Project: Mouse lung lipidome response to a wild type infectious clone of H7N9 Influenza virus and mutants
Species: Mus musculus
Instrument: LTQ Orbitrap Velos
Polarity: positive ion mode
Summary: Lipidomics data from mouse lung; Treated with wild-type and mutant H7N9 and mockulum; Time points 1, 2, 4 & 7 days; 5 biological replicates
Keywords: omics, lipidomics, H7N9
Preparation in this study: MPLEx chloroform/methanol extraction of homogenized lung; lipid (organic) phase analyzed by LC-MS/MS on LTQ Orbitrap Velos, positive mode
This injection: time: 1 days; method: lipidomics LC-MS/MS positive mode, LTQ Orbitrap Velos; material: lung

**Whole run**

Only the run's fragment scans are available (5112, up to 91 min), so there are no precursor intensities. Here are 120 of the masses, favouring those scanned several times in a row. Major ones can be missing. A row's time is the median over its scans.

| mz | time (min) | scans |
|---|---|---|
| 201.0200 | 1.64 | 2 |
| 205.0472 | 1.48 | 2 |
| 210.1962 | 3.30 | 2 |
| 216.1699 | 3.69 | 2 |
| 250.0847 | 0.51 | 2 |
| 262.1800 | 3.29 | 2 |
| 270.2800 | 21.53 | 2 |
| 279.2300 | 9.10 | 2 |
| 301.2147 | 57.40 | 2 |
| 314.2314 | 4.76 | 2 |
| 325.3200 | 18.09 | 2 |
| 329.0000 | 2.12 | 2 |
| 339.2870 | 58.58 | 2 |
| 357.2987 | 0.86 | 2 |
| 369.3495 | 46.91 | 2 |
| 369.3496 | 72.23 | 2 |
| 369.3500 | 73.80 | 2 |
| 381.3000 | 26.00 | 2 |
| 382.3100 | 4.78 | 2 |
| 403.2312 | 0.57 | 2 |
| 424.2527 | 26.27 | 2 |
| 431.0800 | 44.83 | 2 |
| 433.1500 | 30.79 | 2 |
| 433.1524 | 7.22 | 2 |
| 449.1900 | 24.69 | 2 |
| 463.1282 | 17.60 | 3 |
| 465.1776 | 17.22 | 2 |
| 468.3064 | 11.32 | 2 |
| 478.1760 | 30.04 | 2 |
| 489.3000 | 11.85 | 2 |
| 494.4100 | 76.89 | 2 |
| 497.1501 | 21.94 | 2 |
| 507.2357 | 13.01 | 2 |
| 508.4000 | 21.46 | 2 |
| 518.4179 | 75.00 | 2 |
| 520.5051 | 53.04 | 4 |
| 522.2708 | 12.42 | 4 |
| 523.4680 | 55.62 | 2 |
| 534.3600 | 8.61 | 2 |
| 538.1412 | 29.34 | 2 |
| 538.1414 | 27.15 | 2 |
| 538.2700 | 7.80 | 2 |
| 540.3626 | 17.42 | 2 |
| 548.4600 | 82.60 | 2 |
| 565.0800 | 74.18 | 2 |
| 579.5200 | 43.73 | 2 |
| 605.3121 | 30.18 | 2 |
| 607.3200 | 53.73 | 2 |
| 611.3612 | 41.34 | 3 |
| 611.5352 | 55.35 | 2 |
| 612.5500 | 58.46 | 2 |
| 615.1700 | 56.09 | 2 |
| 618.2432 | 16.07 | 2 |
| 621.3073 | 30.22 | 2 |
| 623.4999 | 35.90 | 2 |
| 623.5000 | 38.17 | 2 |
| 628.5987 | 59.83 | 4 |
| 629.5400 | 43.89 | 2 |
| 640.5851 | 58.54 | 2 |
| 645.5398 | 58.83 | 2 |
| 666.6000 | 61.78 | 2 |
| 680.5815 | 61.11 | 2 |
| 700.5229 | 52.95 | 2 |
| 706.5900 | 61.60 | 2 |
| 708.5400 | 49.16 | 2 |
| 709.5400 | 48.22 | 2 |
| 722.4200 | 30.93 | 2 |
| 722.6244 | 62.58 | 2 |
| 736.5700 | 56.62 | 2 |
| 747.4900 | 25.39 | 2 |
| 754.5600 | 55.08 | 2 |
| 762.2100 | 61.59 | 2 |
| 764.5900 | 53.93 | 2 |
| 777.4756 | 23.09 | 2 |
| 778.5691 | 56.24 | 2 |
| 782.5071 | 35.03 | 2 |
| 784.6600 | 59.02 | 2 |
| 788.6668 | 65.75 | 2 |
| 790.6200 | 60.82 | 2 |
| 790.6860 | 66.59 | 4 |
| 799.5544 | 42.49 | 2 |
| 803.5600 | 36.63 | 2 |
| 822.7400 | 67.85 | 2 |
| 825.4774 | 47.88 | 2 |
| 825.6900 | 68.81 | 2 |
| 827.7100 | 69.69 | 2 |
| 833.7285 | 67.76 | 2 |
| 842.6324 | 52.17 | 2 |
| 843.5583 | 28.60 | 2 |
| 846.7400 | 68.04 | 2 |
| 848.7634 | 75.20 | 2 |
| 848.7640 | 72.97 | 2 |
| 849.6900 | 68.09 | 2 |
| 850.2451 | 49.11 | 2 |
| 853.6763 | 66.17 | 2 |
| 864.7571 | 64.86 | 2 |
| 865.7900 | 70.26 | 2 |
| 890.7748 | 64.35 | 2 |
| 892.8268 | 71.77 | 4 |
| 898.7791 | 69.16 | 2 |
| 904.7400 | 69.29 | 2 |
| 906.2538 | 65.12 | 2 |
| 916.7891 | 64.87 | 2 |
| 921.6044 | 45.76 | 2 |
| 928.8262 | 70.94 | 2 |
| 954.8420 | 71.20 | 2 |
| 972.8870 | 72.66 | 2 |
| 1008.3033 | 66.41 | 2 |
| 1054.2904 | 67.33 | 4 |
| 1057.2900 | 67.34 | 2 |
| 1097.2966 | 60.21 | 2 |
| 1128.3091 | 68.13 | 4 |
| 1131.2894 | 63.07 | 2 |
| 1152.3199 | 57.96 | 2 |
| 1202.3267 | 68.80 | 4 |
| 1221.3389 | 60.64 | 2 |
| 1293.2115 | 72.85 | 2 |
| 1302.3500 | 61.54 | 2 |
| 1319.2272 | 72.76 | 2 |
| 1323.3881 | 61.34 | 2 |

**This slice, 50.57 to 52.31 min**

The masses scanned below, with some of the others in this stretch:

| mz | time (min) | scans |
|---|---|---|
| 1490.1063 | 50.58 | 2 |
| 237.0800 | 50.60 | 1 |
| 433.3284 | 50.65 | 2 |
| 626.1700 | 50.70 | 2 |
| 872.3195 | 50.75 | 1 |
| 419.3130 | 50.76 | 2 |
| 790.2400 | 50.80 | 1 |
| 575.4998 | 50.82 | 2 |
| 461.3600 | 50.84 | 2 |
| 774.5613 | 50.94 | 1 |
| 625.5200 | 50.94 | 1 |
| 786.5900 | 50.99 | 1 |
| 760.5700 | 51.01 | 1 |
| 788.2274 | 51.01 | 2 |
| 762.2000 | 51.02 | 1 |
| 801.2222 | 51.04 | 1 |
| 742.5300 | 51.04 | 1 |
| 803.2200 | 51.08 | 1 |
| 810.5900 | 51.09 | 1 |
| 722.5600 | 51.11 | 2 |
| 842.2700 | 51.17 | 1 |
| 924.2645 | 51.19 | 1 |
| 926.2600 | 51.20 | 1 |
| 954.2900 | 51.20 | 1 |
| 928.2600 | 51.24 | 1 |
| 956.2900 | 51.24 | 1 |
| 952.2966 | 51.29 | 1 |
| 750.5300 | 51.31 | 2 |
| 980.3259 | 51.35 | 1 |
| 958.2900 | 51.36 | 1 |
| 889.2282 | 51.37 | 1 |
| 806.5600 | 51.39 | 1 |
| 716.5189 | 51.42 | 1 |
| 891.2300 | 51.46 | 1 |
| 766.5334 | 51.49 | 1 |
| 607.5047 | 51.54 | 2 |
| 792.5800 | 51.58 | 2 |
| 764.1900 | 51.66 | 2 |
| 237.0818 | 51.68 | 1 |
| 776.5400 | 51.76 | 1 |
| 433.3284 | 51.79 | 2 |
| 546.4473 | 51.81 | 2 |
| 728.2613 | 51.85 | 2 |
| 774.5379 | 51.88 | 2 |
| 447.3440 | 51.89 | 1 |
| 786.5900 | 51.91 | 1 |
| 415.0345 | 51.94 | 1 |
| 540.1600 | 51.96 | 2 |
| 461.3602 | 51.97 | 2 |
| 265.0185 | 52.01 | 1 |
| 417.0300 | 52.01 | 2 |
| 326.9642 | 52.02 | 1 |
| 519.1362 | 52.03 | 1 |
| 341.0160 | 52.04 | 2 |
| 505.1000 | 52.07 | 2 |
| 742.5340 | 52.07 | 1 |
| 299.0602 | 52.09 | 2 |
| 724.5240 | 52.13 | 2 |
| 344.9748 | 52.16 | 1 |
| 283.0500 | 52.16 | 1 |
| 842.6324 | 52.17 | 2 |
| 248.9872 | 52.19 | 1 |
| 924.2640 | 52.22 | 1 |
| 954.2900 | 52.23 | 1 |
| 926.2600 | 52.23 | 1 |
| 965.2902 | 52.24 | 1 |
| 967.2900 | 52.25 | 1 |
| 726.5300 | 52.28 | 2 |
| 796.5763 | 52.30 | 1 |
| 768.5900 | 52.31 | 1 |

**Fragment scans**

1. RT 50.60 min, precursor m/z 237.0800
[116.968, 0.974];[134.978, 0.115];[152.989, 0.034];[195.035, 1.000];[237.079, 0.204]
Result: Reads as inorganic or metal-containing ion.

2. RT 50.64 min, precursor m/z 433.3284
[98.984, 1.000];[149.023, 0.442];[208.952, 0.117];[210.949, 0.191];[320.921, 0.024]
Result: Best ion formula, uncertain: C27H45O4+. Much of the strong signal is not assigned to this ion.

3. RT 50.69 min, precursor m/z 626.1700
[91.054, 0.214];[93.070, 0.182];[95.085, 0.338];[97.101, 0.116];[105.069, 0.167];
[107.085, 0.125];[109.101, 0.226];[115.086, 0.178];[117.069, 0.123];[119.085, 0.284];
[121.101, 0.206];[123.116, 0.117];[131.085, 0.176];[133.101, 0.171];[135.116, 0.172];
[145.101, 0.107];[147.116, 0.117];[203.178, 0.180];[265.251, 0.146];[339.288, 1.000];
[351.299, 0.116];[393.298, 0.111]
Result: By mass alone: 147.116 C11H15+, 145.101 C11H13+, 135.116 C10H15+, 133.101 C10H13+, 131.085 C10H11+, 123.116 C9H15+, 121.101 C9H13+, 119.085 C9H11+, 117.069 C9H9+, 115.086 C5H11N2O+, 109.101 C8H13+, 107.085 C8H11+, 105.069 C8H9+, 97.101 C7H13+, 95.085 C7H11+, 93.070 C7H9+, 91.054 C7H7+. Possible markers: 91.054 (benzyl or tropylium).

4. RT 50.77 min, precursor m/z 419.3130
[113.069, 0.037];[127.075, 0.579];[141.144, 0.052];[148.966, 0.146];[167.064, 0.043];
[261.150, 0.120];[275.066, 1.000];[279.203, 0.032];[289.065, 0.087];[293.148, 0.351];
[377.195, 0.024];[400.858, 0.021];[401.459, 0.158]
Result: Best ion formula, uncertain: C26H43O4+. Much of the strong signal is not assigned to this ion.

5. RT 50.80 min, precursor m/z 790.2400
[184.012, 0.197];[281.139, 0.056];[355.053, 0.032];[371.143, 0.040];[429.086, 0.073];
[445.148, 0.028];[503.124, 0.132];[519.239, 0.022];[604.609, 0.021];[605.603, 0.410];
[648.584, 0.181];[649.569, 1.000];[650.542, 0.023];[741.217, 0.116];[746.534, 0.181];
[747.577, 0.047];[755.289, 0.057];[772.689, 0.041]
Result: Reads as siloxane background ion. A better scan would help confirm this.

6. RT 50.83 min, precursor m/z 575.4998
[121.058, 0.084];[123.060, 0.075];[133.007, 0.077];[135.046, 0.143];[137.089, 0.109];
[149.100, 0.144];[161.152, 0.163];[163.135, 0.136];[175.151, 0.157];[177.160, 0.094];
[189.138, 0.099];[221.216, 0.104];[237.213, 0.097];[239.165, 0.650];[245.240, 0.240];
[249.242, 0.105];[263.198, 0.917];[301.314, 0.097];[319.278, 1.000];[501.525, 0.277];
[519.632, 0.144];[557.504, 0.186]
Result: The ion is C37H67O4+. A better scan would help confirm this. Much of the strong signal is not assigned to this ion.

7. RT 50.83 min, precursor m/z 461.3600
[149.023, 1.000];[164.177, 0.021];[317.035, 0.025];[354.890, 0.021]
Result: Best ion formula, uncertain: C29H49O4+. Class: Benzene and substituted derivatives.
Annotated peaks:
- 149.023 = C8H5O3+
Possible structures for C29H48O4 [M+H]+ (probability):
- 1-O-decyl 2-O-undecyl benzene-1,2-dicarboxylate, CCCCCCCCCCCOC(=O)c1ccccc1C(=O)OCCCCCCCCCC: 0.22
- 1-O-decyl 2-O-(9-methyldecyl) benzene-1,2-dicarboxylate, CCCCCCCCCCOC(=O)c1ccccc1C(=O)OCCCCCCCCC(C)C: 0.06
- 2-O-(8-methylnonyl) 1-O-undecyl benzene-1,2-dicarboxylate, CCCCCCCCCCCOC(=O)c1ccccc1C(=O)OCCCCCCCC(C)C: 0.04
- CCCCCCCCCCCCCCOC(=O)c1ccccc1C(=O)OC(C)CCC(C)C: 0.04
- 1-O-butyl 2-O-heptadecyl benzene-1,2-dicarboxylate, CCCCCCCCCCCCCCCCCOC(=O)c1ccccc1C(=O)OCCCC: 0.03
- not listed: 0.61

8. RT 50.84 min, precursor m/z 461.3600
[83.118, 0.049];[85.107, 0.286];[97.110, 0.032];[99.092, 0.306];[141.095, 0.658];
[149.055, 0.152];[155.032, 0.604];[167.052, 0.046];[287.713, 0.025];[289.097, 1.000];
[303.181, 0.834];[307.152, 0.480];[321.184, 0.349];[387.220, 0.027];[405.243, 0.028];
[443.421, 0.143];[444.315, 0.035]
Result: Best ion formula, uncertain: C29H49O4+. A better scan would help confirm this. Much of the strong signal is not assigned to this ion.

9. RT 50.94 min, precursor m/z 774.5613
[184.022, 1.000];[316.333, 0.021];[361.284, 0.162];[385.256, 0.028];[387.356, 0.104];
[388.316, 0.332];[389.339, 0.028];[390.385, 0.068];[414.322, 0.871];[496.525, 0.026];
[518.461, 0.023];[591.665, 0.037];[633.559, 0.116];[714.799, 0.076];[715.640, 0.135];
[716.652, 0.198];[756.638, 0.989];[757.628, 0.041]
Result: Best ion formula, uncertain: C42H81NO9P+. A better scan would help confirm this.

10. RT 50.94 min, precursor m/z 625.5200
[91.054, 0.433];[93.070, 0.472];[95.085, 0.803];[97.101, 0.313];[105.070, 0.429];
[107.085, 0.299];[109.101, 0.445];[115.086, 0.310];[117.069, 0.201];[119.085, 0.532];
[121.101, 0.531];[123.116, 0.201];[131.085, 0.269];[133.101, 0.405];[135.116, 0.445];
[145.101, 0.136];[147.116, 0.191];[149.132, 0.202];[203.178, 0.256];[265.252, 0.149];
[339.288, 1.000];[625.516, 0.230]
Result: By mass alone: 149.132 C11H17+, 147.116 C11H15+, 145.101 C11H13+, 135.116 C10H15+, 133.101 C10H13+, 131.085 C10H11+, 123.116 C9H15+, 121.101 C9H13+, 119.085 C9H11+, 117.069 C9H9+, 115.086 C5H11N2O+, 109.101 C8H13+, 107.085 C8H11+, 105.070 C8H9+, 97.101 C7H13+, 95.085 C7H11+, 93.070 C7H9+, 91.054 C7H7+. Possible markers: 91.054 (benzyl or tropylium).

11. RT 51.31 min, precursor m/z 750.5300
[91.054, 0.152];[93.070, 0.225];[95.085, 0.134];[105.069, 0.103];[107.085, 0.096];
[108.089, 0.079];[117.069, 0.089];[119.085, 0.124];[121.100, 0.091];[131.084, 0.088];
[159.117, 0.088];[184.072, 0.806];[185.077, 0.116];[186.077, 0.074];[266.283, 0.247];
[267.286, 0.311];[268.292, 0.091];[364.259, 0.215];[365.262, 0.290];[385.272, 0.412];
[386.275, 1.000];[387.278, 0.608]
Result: By mass alone: 159.117 C12H15+, 131.084 C10H11+, 121.100 C9H13+, 119.085 C9H11+, 117.069 C9H9+, 107.085 C8H11+, 105.069 C8H9+, 95.085 C7H11+, 93.070 C7H9+, 91.054 C7H7+. Possible markers: 91.054 (benzyl or tropylium).

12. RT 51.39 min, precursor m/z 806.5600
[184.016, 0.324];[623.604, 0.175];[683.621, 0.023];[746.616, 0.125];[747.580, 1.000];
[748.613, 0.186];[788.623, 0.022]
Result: Best ion formula, uncertain: C46H81NO8P+. This ion alone may not settle the call.

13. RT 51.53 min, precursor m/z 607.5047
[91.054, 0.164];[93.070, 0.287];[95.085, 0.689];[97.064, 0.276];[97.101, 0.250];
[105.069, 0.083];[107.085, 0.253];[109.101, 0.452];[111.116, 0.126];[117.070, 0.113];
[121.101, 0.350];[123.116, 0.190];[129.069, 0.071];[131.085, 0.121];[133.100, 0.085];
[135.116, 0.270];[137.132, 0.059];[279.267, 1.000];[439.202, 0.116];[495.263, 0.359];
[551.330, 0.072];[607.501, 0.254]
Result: Best ion formula, uncertain: C41H67O3+.
Annotated peaks:
- 91.054 = C7H7+
- 93.070 = C7H9+
- 95.085 = C7H11+
- 97.064 = C6H9O+
- 97.101 = C7H13+
- 105.069 = C8H9+
- 107.085 = C8H11+
- 109.101 = C8H13+
- 111.116 = C8H15+
- 117.070 = C9H9+
- 121.101 = C9H13+
- 123.116 = C9H15+
- 129.069 = C10H9+
- 131.085 = C10H11+
- 133.100 = C10H13+
- 135.116 = C10H15+
- 137.132 = C10H17+
- 279.267 = C19H35O+
- 607.501 = precursor

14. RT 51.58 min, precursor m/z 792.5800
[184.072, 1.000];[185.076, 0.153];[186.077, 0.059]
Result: Likely formula C46H82NO7P ([M+H]+, ion C46H83NO7P+). Class: Glycerophospholipids.
Annotated peaks:
- 184.072 = C5H15NO4P+

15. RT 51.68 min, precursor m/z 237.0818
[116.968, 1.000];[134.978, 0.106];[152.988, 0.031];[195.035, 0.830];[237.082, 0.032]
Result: Reads as inorganic or metal-containing ion.

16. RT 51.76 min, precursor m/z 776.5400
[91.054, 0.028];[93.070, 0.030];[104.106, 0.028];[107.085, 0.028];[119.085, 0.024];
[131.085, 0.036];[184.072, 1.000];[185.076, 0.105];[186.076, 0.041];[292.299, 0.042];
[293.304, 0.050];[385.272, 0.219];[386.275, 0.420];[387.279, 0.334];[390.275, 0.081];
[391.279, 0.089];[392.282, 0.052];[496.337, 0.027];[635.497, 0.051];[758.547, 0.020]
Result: Best ion formula, uncertain: C41H79NO10P+. The call may need more than this one scan.
Annotated peaks:
- 184.072 = C5H15NO4P+
- 292.299 = C20H38N+
- 385.272 = C25H37O3+
- 390.275 = C20H41NO4P+
- 635.497 = C35H72O7P+
Possible structures for C41H78NO10P [M+H]+ (probability):
- CCCCCCCCCC=CCCCCCCCC(=O)NC(COP(=O)(O)OCC(O)COC(=O)CCCCCCCCCCCCCCC)C(=O)O: 0.29
- not listed: 0.71

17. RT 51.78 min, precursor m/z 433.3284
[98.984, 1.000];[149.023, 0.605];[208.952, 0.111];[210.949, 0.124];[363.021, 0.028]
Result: Best ion formula, uncertain: C27H45O4+. Much of the strong signal is not assigned to this ion.

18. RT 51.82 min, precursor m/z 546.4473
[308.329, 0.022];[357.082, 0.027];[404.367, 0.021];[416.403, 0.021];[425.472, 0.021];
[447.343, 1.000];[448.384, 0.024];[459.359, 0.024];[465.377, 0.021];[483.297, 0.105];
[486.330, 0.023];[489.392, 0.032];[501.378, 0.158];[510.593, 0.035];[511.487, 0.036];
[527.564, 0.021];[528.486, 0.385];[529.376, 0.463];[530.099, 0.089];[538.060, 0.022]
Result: Best ion formula, uncertain: C34H60NO4+.

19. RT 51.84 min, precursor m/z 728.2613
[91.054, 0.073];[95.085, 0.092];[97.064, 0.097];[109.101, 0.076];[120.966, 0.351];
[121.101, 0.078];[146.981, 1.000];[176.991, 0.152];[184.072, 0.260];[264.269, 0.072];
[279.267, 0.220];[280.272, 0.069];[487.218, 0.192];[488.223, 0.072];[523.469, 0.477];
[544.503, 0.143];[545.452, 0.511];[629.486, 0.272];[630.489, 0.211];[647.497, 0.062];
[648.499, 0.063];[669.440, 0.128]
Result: By mass alone: 121.101 C9H13+, 109.101 C8H13+, 97.064 C6H9O+, 95.085 C7H11+, 91.054 C7H7+.

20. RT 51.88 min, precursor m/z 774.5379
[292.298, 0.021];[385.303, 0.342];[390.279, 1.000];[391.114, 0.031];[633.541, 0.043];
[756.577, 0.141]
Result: The ion is C45H77NO7P+. Class: Glycerophospholipids. A better scan would help confirm this.
Annotated peaks:
- 390.279 = C27H36NO+

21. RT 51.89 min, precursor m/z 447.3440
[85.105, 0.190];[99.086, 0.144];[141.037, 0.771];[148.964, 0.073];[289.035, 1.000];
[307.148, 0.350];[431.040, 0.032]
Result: Best ion formula, uncertain: C28H47O4+. A better scan would help confirm this. Much of the strong signal is not assigned to this ion.

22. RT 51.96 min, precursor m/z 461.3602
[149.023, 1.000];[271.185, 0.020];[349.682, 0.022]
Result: Best ion formula, uncertain: C29H49O4+. Class: Benzene and substituted derivatives.
Annotated peaks:
- 149.023 = C8H5O3+
Possible structures for C29H48O4 [M+H]+ (probability):
- 1-O-decyl 2-O-undecyl benzene-1,2-dicarboxylate, CCCCCCCCCCCOC(=O)c1ccccc1C(=O)OCCCCCCCCCC: 0.22
- 1-O-decyl 2-O-(9-methyldecyl) benzene-1,2-dicarboxylate, CCCCCCCCCCOC(=O)c1ccccc1C(=O)OCCCCCCCCC(C)C: 0.07
- 2-O-(8-methylnonyl) 1-O-undecyl benzene-1,2-dicarboxylate, CCCCCCCCCCCOC(=O)c1ccccc1C(=O)OCCCCCCCC(C)C: 0.04
- CCCCCCCCCCCCCCOC(=O)c1ccccc1C(=O)OC(C)CCC(C)C: 0.04
- 1-O-butyl 2-O-heptadecyl benzene-1,2-dicarboxylate, CCCCCCCCCCCCCCCCCOC(=O)c1ccccc1C(=O)OCCCC: 0.03
- not listed: 0.60

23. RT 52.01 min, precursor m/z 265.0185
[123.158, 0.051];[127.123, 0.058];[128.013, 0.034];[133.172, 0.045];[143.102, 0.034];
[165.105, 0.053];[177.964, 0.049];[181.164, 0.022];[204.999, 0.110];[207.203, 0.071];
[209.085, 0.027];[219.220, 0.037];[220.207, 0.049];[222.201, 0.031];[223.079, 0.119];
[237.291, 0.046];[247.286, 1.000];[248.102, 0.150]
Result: Neutral losses: C2H4O2 to 204.999.

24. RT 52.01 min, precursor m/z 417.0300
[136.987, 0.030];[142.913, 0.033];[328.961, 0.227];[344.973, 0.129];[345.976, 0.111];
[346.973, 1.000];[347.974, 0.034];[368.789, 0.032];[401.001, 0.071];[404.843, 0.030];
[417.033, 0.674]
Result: Reads as inorganic or metal-containing ion.

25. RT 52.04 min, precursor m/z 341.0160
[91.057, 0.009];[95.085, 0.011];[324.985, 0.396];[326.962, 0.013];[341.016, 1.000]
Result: Tentative formulas, best first: C14H14ClN2O2S2+ 0.40.

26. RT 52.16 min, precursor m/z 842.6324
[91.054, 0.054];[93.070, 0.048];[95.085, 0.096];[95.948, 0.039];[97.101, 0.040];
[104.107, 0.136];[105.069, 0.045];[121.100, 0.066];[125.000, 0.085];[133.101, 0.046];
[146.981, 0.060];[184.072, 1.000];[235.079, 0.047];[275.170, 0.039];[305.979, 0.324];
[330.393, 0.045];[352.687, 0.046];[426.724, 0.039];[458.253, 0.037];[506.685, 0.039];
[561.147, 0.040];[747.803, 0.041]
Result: By mass alone: 121.100 C9H13+, 104.107 C5H14NO+, 95.085 C7H11+, 91.054 C7H7+.

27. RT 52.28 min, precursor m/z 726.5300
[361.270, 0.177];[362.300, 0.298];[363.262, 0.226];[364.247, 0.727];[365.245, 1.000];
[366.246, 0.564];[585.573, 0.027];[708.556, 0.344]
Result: Best ion formula, uncertain: C41H75NO7P+. What was isolated is the M+2 isotope of that ion.

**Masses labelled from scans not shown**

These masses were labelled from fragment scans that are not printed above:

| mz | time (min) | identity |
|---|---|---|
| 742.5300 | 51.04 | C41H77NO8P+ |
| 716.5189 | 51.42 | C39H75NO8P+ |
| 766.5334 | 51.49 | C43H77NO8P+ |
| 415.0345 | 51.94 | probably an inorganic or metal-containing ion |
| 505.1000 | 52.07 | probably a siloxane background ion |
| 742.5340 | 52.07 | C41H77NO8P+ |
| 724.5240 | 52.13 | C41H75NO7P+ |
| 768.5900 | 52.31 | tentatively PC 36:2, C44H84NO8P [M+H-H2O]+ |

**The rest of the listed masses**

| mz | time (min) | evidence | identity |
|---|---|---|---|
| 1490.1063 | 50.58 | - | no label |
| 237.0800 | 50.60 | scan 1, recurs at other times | probably an inorganic or metal-containing ion (perhaps background, or a peak's tail) |
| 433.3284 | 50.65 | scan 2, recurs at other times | tentatively C27H45O4+ (the spectrum may be mixed) (perhaps background, or a peak's tail) |
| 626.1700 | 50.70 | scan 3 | no label |
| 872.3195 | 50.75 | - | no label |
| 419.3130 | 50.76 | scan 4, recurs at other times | tentatively C26H43O4+ (the spectrum may be mixed) (perhaps background, or a peak's tail) |
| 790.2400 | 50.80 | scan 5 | probably a siloxane background ion |
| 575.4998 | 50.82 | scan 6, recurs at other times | probably C37H67O4+ (the spectrum may be mixed) (perhaps background, or a peak's tail) |
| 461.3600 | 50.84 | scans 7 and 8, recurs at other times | tentatively C29H49O4+ (perhaps background, or a peak's tail) |
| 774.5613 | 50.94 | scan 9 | tentatively C42H81NO9P+ |
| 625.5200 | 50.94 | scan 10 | no label |
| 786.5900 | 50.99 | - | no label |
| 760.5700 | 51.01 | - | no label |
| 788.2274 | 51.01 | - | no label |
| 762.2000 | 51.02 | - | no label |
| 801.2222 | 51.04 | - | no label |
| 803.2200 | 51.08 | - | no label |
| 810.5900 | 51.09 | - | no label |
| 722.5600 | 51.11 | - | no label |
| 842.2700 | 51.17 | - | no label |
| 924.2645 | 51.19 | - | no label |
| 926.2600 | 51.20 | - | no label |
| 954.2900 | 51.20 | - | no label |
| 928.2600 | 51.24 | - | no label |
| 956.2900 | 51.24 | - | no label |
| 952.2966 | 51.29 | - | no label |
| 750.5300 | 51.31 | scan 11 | no label |
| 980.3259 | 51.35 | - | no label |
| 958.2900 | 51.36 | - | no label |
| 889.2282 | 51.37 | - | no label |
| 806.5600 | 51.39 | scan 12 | tentatively C46H81NO8P+ |
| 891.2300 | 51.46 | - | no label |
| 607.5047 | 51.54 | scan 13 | tentatively C41H67O3+ |
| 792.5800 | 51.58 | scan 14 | probably C46H82NO7P [M+H]+ |
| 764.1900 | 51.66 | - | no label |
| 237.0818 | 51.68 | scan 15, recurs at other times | probably an inorganic or metal-containing ion (perhaps background, or a peak's tail) |
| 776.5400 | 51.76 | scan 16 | tentatively C41H79NO10P+ |
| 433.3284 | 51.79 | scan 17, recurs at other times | tentatively C27H45O4+ (the spectrum may be mixed) (perhaps background, or a peak's tail) |
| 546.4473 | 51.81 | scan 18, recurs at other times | tentatively C34H60NO4+ (perhaps background, or a peak's tail) |
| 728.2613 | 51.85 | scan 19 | no label |
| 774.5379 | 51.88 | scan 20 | probably C45H77NO7P+ |
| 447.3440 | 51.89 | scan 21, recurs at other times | tentatively C28H47O4+ (the spectrum may be mixed) (perhaps background, or a peak's tail) |
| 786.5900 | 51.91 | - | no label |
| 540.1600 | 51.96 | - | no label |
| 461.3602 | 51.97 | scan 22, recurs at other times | tentatively C29H49O4+ (perhaps background, or a peak's tail) |
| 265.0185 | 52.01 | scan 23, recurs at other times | no label (perhaps background, or a peak's tail) |
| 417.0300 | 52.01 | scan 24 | probably an inorganic or metal-containing ion |
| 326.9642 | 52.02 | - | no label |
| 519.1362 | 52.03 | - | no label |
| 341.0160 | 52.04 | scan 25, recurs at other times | no label (perhaps background, or a peak's tail) |
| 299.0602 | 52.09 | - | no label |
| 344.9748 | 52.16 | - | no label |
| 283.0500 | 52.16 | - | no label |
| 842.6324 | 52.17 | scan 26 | no label |
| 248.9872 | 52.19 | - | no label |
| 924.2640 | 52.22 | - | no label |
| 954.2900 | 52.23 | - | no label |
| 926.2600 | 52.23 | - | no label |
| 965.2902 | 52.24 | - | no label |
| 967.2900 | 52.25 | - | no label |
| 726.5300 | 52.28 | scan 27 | perhaps an isotope peak of C41H75NO7P+ |
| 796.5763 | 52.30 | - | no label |